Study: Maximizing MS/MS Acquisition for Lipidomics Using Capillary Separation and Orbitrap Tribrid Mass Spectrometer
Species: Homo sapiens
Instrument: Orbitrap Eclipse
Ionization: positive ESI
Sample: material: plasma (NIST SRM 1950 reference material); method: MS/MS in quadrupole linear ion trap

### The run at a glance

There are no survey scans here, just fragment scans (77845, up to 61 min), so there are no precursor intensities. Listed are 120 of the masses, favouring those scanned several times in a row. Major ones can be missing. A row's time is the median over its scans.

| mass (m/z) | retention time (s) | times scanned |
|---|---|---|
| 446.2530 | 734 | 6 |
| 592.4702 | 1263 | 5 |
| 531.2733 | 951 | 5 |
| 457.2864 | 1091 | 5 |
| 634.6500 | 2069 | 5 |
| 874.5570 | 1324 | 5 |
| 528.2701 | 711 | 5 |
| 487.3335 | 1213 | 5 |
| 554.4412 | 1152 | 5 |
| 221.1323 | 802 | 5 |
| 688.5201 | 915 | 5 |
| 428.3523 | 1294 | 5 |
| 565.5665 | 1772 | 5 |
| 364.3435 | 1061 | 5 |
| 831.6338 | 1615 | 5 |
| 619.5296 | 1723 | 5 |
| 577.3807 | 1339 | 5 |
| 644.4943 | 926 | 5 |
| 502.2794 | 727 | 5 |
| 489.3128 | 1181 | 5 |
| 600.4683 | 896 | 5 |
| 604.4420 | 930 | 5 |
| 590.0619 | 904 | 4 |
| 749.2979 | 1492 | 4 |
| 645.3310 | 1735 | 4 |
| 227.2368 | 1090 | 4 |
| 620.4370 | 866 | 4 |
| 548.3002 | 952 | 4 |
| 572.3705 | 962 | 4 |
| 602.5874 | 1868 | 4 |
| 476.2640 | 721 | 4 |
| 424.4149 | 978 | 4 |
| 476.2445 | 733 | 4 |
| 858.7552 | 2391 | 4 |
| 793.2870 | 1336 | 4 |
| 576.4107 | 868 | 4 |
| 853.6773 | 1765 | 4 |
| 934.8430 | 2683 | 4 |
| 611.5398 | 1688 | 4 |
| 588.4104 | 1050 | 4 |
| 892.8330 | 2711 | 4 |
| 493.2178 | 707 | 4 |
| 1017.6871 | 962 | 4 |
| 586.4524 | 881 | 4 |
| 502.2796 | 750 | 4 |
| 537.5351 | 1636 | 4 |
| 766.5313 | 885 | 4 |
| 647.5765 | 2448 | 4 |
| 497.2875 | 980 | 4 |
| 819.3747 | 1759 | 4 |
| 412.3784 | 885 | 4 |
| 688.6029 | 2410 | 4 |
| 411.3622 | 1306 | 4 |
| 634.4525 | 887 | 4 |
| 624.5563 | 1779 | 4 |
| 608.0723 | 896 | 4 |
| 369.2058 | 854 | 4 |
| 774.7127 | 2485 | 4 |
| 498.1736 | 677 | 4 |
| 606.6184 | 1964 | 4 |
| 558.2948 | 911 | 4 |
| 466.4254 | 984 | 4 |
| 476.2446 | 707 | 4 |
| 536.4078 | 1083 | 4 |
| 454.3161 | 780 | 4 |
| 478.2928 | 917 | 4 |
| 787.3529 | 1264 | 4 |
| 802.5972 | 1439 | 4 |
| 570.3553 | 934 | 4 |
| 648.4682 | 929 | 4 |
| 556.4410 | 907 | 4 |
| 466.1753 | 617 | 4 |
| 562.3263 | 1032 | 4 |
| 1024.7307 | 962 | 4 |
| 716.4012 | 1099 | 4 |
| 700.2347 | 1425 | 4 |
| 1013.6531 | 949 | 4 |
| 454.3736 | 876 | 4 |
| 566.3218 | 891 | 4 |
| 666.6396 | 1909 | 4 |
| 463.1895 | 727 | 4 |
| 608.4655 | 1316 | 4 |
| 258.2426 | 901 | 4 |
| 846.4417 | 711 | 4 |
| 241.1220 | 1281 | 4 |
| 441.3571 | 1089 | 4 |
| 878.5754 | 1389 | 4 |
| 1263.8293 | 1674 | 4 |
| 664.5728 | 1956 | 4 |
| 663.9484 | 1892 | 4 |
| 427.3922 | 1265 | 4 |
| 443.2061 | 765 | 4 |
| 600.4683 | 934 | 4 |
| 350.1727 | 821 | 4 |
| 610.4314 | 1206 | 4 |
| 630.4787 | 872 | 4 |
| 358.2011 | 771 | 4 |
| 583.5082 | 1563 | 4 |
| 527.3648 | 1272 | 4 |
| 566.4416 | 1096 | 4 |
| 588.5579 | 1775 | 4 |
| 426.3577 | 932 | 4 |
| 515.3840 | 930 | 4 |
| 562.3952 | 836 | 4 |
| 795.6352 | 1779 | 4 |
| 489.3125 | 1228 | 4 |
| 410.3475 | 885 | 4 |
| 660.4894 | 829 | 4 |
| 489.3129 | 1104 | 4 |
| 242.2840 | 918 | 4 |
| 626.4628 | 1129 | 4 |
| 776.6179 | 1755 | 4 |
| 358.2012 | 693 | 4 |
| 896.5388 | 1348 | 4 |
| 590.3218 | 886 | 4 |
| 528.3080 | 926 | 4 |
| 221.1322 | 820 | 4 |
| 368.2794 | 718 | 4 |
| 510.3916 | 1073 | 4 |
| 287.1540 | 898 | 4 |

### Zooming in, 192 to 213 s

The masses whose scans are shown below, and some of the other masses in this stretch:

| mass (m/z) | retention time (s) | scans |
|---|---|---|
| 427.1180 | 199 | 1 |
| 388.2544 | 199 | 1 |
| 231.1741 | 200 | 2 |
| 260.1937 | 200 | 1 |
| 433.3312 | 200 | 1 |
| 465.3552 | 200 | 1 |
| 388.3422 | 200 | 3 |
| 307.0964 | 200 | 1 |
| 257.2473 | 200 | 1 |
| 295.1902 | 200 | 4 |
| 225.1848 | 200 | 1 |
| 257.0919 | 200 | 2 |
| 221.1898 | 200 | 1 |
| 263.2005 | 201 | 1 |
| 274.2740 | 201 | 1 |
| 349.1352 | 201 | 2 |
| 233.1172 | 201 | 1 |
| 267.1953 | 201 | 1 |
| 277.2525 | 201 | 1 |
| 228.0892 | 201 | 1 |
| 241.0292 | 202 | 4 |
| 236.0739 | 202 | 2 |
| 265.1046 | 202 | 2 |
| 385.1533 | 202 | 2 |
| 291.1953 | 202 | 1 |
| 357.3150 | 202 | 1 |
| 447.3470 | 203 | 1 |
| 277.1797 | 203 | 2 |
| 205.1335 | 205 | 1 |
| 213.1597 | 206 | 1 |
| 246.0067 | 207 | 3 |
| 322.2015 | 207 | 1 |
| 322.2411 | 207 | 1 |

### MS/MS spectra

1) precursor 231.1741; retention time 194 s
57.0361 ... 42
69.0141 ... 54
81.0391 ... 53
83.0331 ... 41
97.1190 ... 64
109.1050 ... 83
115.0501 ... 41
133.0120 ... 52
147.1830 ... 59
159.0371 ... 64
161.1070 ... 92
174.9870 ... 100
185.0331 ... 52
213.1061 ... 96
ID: Unassigned.

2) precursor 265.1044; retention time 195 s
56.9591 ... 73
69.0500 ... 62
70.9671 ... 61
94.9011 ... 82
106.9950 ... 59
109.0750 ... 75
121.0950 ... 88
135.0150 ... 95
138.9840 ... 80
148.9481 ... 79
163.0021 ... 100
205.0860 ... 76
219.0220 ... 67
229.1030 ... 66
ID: Not annotated.

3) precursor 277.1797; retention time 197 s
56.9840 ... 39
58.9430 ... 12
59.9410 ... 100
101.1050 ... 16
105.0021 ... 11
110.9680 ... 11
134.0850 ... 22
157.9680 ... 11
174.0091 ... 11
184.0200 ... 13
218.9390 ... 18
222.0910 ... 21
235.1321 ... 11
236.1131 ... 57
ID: Tentative composition C17H25O3+. Much of the strong signal is not assigned to this ion.

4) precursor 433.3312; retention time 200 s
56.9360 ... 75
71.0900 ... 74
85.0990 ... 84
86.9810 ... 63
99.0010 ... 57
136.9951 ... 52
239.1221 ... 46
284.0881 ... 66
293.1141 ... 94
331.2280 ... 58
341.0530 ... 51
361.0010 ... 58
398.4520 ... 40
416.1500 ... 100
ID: Tentative composition C27H45O4+. Much of the strong signal is not assigned to this ion.

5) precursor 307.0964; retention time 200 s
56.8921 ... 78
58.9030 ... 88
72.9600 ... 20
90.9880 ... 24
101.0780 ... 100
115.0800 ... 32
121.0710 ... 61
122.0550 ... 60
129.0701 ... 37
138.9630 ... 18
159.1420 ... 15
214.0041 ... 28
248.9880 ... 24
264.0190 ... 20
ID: No confident match or formula.

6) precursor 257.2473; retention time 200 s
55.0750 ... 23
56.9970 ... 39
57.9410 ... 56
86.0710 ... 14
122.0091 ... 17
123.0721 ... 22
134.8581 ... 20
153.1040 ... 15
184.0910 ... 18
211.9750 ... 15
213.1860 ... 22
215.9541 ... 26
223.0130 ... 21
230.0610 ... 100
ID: Tentative composition C16H33O2+. Much of the strong signal is not assigned to this ion.

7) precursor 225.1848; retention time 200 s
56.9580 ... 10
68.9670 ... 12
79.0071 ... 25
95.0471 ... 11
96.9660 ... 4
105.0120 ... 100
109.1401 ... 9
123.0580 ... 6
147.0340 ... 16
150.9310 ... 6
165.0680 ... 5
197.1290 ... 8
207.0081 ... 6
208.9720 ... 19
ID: Composition C14H25O2+; not identified further. A better scan would help confirm this.

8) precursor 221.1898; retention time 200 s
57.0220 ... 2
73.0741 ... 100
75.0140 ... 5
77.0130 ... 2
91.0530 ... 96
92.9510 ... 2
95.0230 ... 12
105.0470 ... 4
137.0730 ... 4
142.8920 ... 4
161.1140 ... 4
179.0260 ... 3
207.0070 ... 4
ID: Reads as siloxane background ion. A better scan would help confirm this.

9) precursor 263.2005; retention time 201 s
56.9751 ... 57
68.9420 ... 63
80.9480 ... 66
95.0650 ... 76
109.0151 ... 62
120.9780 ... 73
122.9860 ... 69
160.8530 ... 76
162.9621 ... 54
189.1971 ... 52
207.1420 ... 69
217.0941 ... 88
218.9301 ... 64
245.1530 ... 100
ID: No confident match or formula.

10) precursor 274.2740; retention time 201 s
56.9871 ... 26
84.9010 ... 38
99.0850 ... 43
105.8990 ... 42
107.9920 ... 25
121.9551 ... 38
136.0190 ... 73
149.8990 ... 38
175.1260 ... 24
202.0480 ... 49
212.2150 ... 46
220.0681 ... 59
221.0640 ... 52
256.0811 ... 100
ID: Tentative composition C16H36NO2+.

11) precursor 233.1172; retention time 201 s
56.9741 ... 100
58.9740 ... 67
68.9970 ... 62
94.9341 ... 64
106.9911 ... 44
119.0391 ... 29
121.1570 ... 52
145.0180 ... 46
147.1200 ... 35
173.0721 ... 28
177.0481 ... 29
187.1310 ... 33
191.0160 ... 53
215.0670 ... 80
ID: Tentative composition C14H17O3+. Another ion of the same compound would help confirm this. Much of the strong signal is not assigned to this ion.

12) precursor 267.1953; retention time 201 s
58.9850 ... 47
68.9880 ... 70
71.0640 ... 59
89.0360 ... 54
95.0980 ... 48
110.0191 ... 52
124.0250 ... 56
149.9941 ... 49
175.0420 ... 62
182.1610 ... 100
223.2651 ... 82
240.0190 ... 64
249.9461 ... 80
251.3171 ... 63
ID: No annotation.

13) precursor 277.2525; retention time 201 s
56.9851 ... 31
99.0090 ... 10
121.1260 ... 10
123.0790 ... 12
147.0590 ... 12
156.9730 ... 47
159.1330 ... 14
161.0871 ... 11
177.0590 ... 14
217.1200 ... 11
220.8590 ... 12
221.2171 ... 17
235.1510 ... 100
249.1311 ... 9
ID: Tentative composition C19H33O+. A better scan would help confirm this. Much of the strong signal is not assigned to this ion.

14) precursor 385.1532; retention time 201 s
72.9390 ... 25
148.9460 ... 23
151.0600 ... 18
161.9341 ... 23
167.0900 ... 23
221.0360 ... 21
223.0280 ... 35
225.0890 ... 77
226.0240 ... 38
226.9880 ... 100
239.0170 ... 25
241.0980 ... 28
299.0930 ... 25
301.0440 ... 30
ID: Unknown.

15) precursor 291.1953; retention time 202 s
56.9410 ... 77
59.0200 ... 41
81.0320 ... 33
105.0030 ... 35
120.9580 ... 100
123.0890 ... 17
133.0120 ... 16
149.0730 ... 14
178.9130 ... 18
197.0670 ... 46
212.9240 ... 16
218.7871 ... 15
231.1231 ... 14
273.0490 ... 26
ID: Tentative composition C18H27O3+. Much of the strong signal is not assigned to this ion.

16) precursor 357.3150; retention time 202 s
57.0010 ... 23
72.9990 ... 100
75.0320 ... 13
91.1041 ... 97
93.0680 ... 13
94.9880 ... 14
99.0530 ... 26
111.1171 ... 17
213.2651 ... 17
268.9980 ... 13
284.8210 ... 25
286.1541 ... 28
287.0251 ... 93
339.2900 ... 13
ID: Unassigned.

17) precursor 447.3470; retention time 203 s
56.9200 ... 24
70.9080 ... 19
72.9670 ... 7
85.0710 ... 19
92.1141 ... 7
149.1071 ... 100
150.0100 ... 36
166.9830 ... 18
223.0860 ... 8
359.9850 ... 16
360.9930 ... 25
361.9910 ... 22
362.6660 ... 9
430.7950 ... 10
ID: Tentative composition C28H47O4+. A better scan would help confirm this. Much of the strong signal is not assigned to this ion.

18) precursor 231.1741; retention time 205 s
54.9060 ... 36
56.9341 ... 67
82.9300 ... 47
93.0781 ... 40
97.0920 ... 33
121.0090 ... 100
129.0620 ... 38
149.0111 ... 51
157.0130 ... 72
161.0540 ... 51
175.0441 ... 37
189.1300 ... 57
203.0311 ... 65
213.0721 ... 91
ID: Unknown.

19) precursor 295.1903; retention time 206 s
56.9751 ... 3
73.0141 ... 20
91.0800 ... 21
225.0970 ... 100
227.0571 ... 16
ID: Reads as siloxane background ion. A better scan would help confirm this.

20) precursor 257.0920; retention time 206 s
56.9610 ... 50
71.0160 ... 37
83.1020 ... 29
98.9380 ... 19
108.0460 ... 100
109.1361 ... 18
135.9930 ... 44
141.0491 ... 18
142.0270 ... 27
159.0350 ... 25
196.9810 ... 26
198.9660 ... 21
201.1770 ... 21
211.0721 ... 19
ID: Unknown.

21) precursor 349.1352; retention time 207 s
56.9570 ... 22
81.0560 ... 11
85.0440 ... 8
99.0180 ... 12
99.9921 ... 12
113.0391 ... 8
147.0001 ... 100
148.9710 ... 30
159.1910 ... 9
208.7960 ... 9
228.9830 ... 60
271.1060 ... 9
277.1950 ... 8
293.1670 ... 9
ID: Tentative composition C22H22O2P+. A better scan would help confirm this.

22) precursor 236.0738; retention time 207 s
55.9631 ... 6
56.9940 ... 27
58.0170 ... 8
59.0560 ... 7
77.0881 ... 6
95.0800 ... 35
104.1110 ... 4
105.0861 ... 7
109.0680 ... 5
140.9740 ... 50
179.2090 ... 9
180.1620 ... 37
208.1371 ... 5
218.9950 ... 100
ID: Tentative composition C12H14NO2S+. A better scan would help confirm this. Much of the strong signal is not assigned to this ion.

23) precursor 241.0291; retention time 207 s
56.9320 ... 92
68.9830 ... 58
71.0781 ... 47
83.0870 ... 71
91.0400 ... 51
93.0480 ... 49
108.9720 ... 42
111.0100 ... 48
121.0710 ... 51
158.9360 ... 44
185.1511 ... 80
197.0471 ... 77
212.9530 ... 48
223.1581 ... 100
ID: Tentative composition C12H10NaO2S+. Another ion of the same compound would help confirm this. Much of the strong signal is not assigned to this ion.

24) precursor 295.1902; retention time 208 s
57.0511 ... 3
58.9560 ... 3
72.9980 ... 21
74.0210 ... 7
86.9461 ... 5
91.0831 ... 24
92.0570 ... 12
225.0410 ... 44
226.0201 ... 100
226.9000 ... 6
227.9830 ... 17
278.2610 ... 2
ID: Reads as siloxane background ion. A better scan would help confirm this.

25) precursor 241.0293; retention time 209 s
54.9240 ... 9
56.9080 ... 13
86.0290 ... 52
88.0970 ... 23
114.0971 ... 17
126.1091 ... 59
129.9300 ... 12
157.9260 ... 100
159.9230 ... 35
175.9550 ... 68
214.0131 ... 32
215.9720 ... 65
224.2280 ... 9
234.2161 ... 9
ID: Tentative composition C12H10NaO2S+. Another ion of the same compound would help confirm this. Much of the strong signal is not assigned to this ion.

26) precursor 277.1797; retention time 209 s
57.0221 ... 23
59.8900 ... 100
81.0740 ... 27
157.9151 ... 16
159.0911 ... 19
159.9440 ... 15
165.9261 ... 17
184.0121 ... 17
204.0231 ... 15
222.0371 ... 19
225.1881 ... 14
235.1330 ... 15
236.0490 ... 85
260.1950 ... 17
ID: Tentative composition C17H25O3+. Much of the strong signal is not assigned to this ion.

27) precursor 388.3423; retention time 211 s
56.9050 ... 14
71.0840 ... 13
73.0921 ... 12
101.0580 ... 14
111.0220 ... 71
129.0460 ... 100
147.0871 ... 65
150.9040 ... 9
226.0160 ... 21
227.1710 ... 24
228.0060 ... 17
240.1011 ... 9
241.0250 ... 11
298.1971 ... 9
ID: Tentative composition C22H46NO4+. Much of the strong signal is not assigned to this ion.

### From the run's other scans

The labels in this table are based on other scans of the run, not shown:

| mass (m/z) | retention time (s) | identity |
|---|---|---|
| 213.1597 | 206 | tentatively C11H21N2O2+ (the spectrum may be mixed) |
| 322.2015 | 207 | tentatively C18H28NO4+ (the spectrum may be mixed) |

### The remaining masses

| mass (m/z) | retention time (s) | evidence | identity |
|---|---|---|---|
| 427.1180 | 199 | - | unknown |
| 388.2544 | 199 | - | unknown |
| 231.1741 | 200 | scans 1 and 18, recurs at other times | unknown (perhaps background, or a peak's tail) |
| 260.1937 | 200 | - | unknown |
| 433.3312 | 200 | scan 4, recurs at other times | tentatively C27H45O4+ (the spectrum may be mixed) (perhaps background, or a peak's tail) |
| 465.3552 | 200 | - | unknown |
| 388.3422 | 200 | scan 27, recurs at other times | tentatively C22H46NO4+ (the spectrum may be mixed) (perhaps background, or a peak's tail) |
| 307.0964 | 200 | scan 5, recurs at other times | unknown (perhaps background, or a peak's tail) |
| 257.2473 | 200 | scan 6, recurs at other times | tentatively C16H33O2+ (the spectrum may be mixed) (perhaps background, or a peak's tail) |
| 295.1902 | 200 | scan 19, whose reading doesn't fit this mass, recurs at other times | unknown (perhaps background, or a peak's tail) |
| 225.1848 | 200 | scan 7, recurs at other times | probably C14H25O2+ (perhaps background, or a peak's tail) |
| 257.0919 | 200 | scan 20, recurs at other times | unknown (perhaps background, or a peak's tail) |
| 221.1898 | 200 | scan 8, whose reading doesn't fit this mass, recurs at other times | unknown (perhaps background, or a peak's tail) |
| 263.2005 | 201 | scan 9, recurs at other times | unknown (perhaps background, or a peak's tail) |
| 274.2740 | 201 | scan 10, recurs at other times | tentatively C16H36NO2+ (perhaps background, or a peak's tail) |
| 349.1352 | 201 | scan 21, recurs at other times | tentatively C22H22O2P+ (perhaps background, or a peak's tail) |
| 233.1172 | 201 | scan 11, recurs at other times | tentatively C14H17O3+ (the spectrum may be mixed) (perhaps background, or a peak's tail) |
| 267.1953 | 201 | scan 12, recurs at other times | unknown (perhaps background, or a peak's tail) |
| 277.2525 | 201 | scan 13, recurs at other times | tentatively C19H33O+ (the spectrum may be mixed) (perhaps background, or a peak's tail) |
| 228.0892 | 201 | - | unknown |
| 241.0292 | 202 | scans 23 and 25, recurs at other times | tentatively C12H10NaO2S+ (the spectrum may be mixed) (perhaps background, or a peak's tail) |
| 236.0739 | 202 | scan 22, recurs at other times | tentatively C12H14NO2S+ (the spectrum may be mixed) (perhaps background, or a peak's tail) |
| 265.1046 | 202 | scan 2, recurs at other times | unknown (perhaps background, or a peak's tail) |
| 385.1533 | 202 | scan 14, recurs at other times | unknown (perhaps background, or a peak's tail) |
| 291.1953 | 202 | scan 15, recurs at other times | tentatively C18H27O3+ (the spectrum may be mixed) (perhaps background, or a peak's tail) |
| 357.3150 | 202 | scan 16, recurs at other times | unknown (perhaps background, or a peak's tail) |
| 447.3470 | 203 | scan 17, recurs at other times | tentatively C28H47O4+ (the spectrum may be mixed) (perhaps background, or a peak's tail) |
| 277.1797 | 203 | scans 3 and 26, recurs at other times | tentatively C17H25O3+ (the spectrum may be mixed) (perhaps background, or a peak's tail) |
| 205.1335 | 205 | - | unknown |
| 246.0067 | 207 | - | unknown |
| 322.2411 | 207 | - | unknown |